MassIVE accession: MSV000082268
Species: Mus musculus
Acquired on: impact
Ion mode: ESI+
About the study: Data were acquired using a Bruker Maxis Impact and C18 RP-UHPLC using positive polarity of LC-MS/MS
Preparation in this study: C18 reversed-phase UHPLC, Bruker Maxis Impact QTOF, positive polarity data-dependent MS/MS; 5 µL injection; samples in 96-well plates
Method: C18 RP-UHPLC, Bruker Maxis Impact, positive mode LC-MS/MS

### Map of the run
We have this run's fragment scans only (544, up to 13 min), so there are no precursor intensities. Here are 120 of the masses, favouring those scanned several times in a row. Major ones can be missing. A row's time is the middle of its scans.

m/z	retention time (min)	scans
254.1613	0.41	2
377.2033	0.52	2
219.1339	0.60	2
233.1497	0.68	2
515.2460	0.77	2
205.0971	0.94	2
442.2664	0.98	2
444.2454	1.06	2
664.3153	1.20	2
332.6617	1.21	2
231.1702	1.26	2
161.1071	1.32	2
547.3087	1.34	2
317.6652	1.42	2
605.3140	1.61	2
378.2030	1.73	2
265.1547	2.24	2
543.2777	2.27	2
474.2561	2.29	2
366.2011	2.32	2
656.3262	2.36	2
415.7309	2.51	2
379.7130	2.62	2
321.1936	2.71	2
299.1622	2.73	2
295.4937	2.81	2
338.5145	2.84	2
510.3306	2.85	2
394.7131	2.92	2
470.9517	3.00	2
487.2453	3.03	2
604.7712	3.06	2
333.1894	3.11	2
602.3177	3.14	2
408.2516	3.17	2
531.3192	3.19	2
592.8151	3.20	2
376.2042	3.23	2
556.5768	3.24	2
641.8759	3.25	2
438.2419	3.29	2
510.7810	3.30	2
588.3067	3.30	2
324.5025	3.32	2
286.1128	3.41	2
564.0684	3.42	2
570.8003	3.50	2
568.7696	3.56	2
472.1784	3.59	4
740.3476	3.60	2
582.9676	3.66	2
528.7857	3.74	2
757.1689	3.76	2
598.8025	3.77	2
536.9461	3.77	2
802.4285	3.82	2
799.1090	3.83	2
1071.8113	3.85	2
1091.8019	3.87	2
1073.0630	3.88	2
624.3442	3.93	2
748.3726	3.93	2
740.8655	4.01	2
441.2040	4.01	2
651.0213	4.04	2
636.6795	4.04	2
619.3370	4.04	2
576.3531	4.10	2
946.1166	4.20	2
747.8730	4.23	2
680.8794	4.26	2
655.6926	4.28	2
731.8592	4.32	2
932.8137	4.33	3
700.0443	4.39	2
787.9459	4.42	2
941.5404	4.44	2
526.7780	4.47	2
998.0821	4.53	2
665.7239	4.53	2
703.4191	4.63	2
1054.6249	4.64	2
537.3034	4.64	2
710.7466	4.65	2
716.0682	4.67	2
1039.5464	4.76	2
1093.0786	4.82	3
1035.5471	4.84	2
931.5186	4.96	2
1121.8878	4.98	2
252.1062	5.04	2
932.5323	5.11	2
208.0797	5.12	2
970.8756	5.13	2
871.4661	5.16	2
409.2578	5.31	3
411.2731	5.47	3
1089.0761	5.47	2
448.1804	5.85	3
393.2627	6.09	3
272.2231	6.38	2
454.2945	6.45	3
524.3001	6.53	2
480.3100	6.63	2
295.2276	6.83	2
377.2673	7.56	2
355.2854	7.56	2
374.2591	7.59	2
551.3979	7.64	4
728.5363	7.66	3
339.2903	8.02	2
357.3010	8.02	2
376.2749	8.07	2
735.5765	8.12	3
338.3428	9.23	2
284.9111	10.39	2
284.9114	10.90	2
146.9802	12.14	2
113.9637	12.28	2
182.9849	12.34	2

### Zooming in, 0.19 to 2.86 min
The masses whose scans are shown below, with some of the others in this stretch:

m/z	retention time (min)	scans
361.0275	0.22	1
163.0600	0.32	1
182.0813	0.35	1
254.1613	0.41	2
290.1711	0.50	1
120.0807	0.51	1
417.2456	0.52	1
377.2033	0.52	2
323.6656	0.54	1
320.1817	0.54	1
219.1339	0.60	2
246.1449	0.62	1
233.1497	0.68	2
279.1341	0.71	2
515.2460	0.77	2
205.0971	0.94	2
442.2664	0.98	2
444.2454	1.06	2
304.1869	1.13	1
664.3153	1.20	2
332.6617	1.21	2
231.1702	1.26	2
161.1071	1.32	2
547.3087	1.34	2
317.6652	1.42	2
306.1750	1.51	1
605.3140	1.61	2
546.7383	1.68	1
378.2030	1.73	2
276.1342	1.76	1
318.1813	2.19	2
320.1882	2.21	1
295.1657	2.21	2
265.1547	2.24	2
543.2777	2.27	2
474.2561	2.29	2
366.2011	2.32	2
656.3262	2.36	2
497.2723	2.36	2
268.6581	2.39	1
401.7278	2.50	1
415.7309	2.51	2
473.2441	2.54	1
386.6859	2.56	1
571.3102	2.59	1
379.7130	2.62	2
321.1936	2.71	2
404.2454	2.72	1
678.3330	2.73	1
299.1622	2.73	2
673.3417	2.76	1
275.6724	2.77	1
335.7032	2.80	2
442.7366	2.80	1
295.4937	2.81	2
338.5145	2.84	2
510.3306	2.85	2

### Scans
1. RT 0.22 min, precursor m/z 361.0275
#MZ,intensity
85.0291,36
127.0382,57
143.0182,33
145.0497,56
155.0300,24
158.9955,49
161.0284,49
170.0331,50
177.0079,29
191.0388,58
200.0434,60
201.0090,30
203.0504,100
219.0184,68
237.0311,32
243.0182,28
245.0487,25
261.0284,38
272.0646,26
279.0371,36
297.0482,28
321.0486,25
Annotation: Reads as metal adduct ion.

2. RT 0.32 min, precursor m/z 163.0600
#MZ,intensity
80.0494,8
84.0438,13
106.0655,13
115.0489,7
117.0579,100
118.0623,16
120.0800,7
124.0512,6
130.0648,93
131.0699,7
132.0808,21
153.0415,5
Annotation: Ion formula C6H11O5+; adduct and structure open. Some main peaks are unassigned, so the spectrum may be mixed.

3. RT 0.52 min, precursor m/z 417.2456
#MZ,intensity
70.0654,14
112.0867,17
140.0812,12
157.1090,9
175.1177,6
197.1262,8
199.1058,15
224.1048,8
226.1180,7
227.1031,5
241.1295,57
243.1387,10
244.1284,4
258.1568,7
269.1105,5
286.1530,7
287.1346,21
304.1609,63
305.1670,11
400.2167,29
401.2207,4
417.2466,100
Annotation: [M+H]+ of C17H32N6O6; a weak lead is Arg-Glu-Ile, CCC(C)C(NC(=O)C(CCC(=O)O)NC(=O)C(N)CCCN=C(N)N)C(=O)O or something close to it. Class: Polypeptides.
Possible structures for C17H32N6O6 [M+H]+ (probability):
- Arg-Glu-Ile, CCC(C)C(NC(=O)C(CCC(=O)O)NC(=O)C(N)CCCN=C(N)N)C(=O)O: 16%
- Arg-Glu-Leu, CC(C)CC(NC(=O)C(CCC(=O)O)NC(=O)C(N)CCCN=C(N)N)C(=O)O: 10%
- other: 74%
Fragment ions:
- 70.0654: C4H8N+
- 112.0867: C5H10N3+
- 157.1090: C6H13N4O+
- 199.1058: C7H13N5O2+•
- 241.1295: C10H17N4O3+
- 258.1568: C10H20N5O3+
- 287.1346: C11H19N4O5+
- 304.1609: C11H22N5O5+
- 417.2466: precursor

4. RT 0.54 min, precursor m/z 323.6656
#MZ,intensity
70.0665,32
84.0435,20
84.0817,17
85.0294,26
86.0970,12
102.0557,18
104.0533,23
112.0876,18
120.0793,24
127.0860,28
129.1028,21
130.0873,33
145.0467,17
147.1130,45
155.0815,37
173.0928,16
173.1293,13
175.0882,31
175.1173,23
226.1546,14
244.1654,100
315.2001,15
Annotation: By mass alone: 102.0557 C4H8NO2+, 86.0970 C5H12N+, 85.0294 C4H5O2+, 84.0817 C5H10N+. Possible markers: 84.0817 (lysine or pipecolate immonium). No confident formula. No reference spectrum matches.

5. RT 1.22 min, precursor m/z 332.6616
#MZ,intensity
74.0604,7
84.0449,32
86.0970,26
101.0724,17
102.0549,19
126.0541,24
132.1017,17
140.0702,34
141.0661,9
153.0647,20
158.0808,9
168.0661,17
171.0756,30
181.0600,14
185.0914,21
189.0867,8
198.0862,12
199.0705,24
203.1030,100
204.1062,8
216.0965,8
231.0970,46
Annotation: By mass alone: 102.0549 C4H8NO2+, 86.0970 C5H12N+, 84.0449 C4H6NO+, 74.0604 C3H8NO+. Possible markers: 86.0970 (leucine or isoleucine immonium), 84.0449 (glutamate or glutamine fragment). No confident formula. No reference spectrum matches.

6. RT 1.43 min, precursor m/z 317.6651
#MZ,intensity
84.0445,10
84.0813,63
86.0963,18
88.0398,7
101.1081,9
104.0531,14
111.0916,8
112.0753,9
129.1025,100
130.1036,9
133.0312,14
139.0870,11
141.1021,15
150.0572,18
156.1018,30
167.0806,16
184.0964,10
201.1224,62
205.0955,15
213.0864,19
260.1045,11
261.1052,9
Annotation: By mass alone: 111.0916 C6H11N2+, 101.1081 C5H13N2+, 88.0398 C3H6NO2+, 86.0963 C5H12N+, 84.0813 C5H10N+, 84.0445 C4H6NO+. Possible markers: 86.0963 (leucine or isoleucine immonium), 84.0813 (lysine or pipecolate immonium). No confident formula. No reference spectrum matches.

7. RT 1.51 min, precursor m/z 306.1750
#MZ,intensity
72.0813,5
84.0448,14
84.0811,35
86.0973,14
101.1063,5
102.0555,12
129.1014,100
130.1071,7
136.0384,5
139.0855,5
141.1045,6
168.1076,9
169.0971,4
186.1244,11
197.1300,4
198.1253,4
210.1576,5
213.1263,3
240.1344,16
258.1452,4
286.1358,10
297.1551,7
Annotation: By mass alone: 102.0555 C4H8NO2+, 86.0973 C5H12N+, 84.0811 C5H10N+, 84.0448 C4H6NO+, 72.0813 C4H10N+. Possible markers: 84.0811 (lysine or pipecolate immonium). No confident formula. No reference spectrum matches.

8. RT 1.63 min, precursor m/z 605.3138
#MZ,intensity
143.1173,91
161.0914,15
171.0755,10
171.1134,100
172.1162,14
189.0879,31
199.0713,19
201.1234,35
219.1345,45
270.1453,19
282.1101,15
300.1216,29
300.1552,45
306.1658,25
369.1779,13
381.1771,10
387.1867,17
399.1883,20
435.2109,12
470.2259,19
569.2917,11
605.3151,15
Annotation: C25H45N6O11+; most likely C25H44N6O11 as [M+H]+. No structure assigned.
Fragment ions:
- 171.0755: C5H9N5O2+•
- 171.1134: C8H15N2O2+
- 199.0713: C8H11N2O4+
- 201.1234: C9H17N2O3+
- 270.1453: C12H20N3O4+
- 282.1101: C12H16N3O5+
- 300.1552: C13H22N3O5+
- 306.1658: C12H24N3O6+
- 470.2259: C20H32N5O8+
- 569.2917: C25H41N6O9+ (loss of 2 H2O)
- 605.3151: precursor

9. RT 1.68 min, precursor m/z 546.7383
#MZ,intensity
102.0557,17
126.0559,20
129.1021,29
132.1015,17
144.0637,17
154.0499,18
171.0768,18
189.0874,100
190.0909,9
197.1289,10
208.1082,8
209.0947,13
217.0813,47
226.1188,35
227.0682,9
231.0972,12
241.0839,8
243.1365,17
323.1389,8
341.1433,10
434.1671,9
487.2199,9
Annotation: By mass alone: 126.0559 C6H8NO2+, 102.0557 C4H8NO2+. No confident formula. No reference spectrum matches.

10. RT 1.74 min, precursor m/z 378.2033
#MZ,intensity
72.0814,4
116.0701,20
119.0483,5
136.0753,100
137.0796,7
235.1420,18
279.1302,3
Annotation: [M+H]+ of C19H27N3O5; probably Tyr-Val-Pro, CC(C)C(NC(=O)C(N)Cc1ccc(O)cc1)C(=O)N1CCCC1C(=O)O or a near isomer. Class: Carboxylic acids and derivatives.
Fragment ions:
- 72.0814: C4H10N+
- 116.0701: C5H10NO2+
- 136.0753: C8H10NO+

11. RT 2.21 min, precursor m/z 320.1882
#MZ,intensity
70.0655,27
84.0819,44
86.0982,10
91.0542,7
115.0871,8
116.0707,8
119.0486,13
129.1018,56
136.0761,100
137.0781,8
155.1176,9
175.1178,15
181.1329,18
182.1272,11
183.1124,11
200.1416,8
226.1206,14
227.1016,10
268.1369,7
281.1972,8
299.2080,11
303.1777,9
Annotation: By mass alone: 116.0707 C5H10NO2+, 115.0871 C5H11N2O+, 91.0542 C7H7+, 84.0819 C5H10N+, 70.0655 C4H8N+. Possible markers: 84.0819 (lysine or pipecolate immonium), 70.0655 (proline immonium). No confident formula. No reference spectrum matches.

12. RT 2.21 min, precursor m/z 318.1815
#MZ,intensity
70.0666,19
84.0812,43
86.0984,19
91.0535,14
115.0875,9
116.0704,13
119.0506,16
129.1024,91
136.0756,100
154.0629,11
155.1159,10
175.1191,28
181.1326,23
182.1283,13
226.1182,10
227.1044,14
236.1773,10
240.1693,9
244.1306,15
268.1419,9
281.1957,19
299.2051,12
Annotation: By mass alone: 116.0704 C5H10NO2+, 115.0875 C5H11N2O+, 84.0812 C5H10N+. Possible markers: 84.0812 (lysine or pipecolate immonium). Tentative formulas, best first: C17H24N3O3+ 0.38. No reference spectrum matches.

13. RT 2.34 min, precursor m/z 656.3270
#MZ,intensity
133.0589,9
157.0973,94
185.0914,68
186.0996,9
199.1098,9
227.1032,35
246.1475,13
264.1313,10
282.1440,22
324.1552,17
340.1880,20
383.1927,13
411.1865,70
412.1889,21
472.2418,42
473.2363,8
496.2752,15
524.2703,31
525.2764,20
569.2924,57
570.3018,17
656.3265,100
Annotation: [M+H]+ of C28H45N7O11; a weak lead is CCC(C)C(NC(=O)C(CCC(=O)O)NC(=O)C1CCCN1C(=O)C1CCCN1C(=O)C(N)CO)C(=O)NC(CC(N)=O)C(=O)O or something close to it. Class: Polypeptides.
Possible structures for C28H45N7O11 [M+H]+ (probability):
- CCC(C)C(NC(=O)C(CCC(=O)O)NC(=O)C1CCCN1C(=O)C1CCCN1C(=O)C(N)CO)C(=O)NC(CC(N)=O)C(=O)O: 28%
- other: 72%
Fragment ions:
- 157.0973: C7H13N2O2+
- 186.0996: C6H12N5O2+
- 246.1475: C11H16N7+
- 264.1313: C8H18N5O5+
- 324.1552: C15H22N3O5+
- 472.2418: C20H34N5O8+
- 525.2764: C21H41N4O11+
- 569.2924: C25H41N6O9+ (loss of C3H5NO2)
- 656.3265: precursor

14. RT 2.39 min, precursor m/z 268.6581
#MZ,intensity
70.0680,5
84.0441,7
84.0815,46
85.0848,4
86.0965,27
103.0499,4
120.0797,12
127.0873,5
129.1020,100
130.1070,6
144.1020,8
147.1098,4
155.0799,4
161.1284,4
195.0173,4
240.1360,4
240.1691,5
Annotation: No confident formula. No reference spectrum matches.

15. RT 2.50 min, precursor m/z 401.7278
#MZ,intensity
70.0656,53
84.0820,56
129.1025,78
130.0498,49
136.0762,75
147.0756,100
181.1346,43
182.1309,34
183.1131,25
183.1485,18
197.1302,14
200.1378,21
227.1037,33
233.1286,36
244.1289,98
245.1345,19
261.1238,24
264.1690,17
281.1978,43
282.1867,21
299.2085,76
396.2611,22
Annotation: By mass alone: 130.0498 C5H8NO3+, 84.0820 C5H10N+, 70.0656 C4H8N+. Possible markers: 84.0820 (lysine or pipecolate immonium), 70.0656 (proline immonium). No confident formula. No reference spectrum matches.

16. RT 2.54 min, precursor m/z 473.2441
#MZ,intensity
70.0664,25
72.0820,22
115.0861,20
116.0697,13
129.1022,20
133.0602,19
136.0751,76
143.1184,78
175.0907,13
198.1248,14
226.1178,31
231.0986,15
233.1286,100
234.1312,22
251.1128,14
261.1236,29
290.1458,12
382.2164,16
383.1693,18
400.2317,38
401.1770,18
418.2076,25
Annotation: By mass alone: 115.0861 C5H11N2O+. No confident formula. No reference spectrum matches.

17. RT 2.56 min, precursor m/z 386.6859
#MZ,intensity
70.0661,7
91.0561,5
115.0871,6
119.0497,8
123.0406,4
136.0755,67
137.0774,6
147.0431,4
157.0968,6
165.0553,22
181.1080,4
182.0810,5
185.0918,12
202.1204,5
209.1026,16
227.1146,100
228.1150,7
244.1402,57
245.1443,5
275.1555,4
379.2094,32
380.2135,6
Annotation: By mass alone: 115.0871 C5H11N2O+, 70.0661 C4H8N+. No confident formula. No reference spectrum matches.

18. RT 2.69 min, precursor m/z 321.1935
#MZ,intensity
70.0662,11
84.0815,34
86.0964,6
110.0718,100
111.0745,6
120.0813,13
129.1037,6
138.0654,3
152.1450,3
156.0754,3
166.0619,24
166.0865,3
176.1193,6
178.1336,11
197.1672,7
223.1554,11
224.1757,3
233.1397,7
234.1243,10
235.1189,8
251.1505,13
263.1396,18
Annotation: By mass alone: 120.0813 C8H10N+, 86.0964 C5H12N+, 84.0815 C5H10N+, 70.0662 C4H8N+. Possible markers: 84.0815 (lysine or pipecolate immonium). Tentative formulas, best first: C16H25N4O3+ 0.32. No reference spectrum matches.

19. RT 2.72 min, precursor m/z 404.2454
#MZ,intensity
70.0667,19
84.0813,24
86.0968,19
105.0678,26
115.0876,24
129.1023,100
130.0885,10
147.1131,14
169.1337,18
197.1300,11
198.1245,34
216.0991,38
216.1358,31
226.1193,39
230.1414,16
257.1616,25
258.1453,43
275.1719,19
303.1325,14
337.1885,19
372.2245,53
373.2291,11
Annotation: By mass alone: 147.1131 C6H15N2O2+, 115.0876 C5H11N2O+, 86.0968 C5H12N+, 84.0813 C5H10N+. Possible markers: 86.0968 (leucine or isoleucine immonium), 84.0813 (lysine or pipecolate immonium). No confident formula. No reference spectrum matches.

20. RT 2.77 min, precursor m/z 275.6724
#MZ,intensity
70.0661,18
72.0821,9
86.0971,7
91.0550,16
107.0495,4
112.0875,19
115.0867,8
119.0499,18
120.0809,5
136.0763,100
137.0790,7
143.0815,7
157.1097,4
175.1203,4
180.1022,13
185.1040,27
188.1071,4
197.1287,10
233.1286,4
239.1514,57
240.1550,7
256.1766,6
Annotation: By mass alone: 70.0661 C4H8N+. Possible markers: 70.0661 (proline immonium). No confident formula. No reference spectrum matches.

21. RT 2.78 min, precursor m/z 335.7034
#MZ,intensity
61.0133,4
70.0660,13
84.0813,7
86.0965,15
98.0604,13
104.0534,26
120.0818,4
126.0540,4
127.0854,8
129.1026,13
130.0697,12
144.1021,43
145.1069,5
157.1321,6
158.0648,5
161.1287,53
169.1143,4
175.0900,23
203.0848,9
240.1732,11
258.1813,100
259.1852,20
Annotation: By mass alone: 86.0965 C5H12N+, 84.0813 C5H10N+, 70.0660 C4H8N+. Possible markers: 86.0965 (leucine or isoleucine immonium). No confident formula. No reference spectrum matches.

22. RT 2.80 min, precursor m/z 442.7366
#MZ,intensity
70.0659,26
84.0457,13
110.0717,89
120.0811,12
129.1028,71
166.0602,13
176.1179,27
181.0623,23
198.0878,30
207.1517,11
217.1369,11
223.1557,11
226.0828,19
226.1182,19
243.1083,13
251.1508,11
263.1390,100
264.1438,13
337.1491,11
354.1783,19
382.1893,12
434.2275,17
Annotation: By mass alone: 129.1028 C6H13N2O+, 120.0811 C8H10N+, 70.0659 C4H8N+. Possible markers: 70.0659 (proline immonium). No confident formula. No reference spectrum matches.

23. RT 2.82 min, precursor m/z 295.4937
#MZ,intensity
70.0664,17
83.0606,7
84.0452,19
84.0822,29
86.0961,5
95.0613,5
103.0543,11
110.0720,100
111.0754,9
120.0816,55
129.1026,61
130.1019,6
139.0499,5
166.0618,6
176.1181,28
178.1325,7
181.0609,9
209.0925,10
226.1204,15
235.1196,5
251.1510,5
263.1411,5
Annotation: By mass alone: 95.0613 C5H7N2+, 84.0452 C4H6NO+, 83.0606 C4H7N2+. Possible markers: 84.0452 (glutamate or glutamine fragment). No confident formula. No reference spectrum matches.

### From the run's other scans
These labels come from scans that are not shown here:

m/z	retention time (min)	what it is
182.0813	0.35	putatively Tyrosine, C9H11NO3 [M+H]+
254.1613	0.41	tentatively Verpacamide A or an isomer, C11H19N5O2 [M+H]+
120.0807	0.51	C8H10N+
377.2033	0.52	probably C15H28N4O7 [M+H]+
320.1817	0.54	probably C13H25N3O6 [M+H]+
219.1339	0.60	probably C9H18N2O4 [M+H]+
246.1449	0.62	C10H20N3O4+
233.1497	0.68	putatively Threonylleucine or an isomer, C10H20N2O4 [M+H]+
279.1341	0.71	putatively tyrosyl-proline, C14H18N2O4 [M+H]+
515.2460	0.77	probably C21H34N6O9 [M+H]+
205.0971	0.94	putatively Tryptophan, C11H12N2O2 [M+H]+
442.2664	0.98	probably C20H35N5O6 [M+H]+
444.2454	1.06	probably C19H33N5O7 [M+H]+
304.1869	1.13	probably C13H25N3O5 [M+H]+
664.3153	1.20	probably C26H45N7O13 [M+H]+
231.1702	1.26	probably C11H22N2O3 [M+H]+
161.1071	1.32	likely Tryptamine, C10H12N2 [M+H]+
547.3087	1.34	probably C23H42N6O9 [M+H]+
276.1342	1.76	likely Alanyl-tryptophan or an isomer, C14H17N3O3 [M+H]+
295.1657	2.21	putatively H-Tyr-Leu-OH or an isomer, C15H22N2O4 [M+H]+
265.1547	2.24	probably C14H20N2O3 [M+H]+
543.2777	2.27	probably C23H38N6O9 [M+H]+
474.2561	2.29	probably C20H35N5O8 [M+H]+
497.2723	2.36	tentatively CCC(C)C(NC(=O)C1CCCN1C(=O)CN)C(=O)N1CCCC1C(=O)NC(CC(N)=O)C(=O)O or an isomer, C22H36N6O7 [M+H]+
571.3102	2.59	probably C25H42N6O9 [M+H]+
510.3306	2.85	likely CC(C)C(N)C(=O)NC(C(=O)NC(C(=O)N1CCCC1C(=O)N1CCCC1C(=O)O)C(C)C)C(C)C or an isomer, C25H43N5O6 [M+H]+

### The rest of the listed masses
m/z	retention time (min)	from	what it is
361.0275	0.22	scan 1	probably a metal adduct ion
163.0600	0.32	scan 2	probably C6H11O5+ (the spectrum may be mixed)
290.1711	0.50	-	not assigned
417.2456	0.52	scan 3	tentatively Arg-Glu-Ile or an isomer, C17H32N6O6 [M+H]+
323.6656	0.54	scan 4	not assigned
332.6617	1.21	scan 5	not assigned
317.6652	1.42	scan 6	not assigned
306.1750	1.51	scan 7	not assigned
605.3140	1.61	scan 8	probably C25H44N6O11 [M+H]+
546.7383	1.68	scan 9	not assigned
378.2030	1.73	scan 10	likely Tyr-Val-Pro or an isomer, C19H27N3O5 [M+H]+
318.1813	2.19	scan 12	not assigned
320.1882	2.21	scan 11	not assigned
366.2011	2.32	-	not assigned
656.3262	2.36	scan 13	tentatively CCC(C)C(NC(=O)C(CCC(=O)O)NC(=O)C1CCCN1C(=O)C1CCCN1C(=O)C(N)CO)C(=O)NC(CC(N)=O)C(=O)O or an isomer, C28H45N7O11 [M+H]+
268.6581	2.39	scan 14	not assigned
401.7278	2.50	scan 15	not assigned
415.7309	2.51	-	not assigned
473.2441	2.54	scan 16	not assigned
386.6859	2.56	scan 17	not assigned
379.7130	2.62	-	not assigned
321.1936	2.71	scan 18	not assigned
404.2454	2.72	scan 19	not assigned
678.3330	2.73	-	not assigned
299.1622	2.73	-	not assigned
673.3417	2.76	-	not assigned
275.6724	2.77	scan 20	not assigned
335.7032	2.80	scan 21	not assigned
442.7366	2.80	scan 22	not assigned
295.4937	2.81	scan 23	not assigned
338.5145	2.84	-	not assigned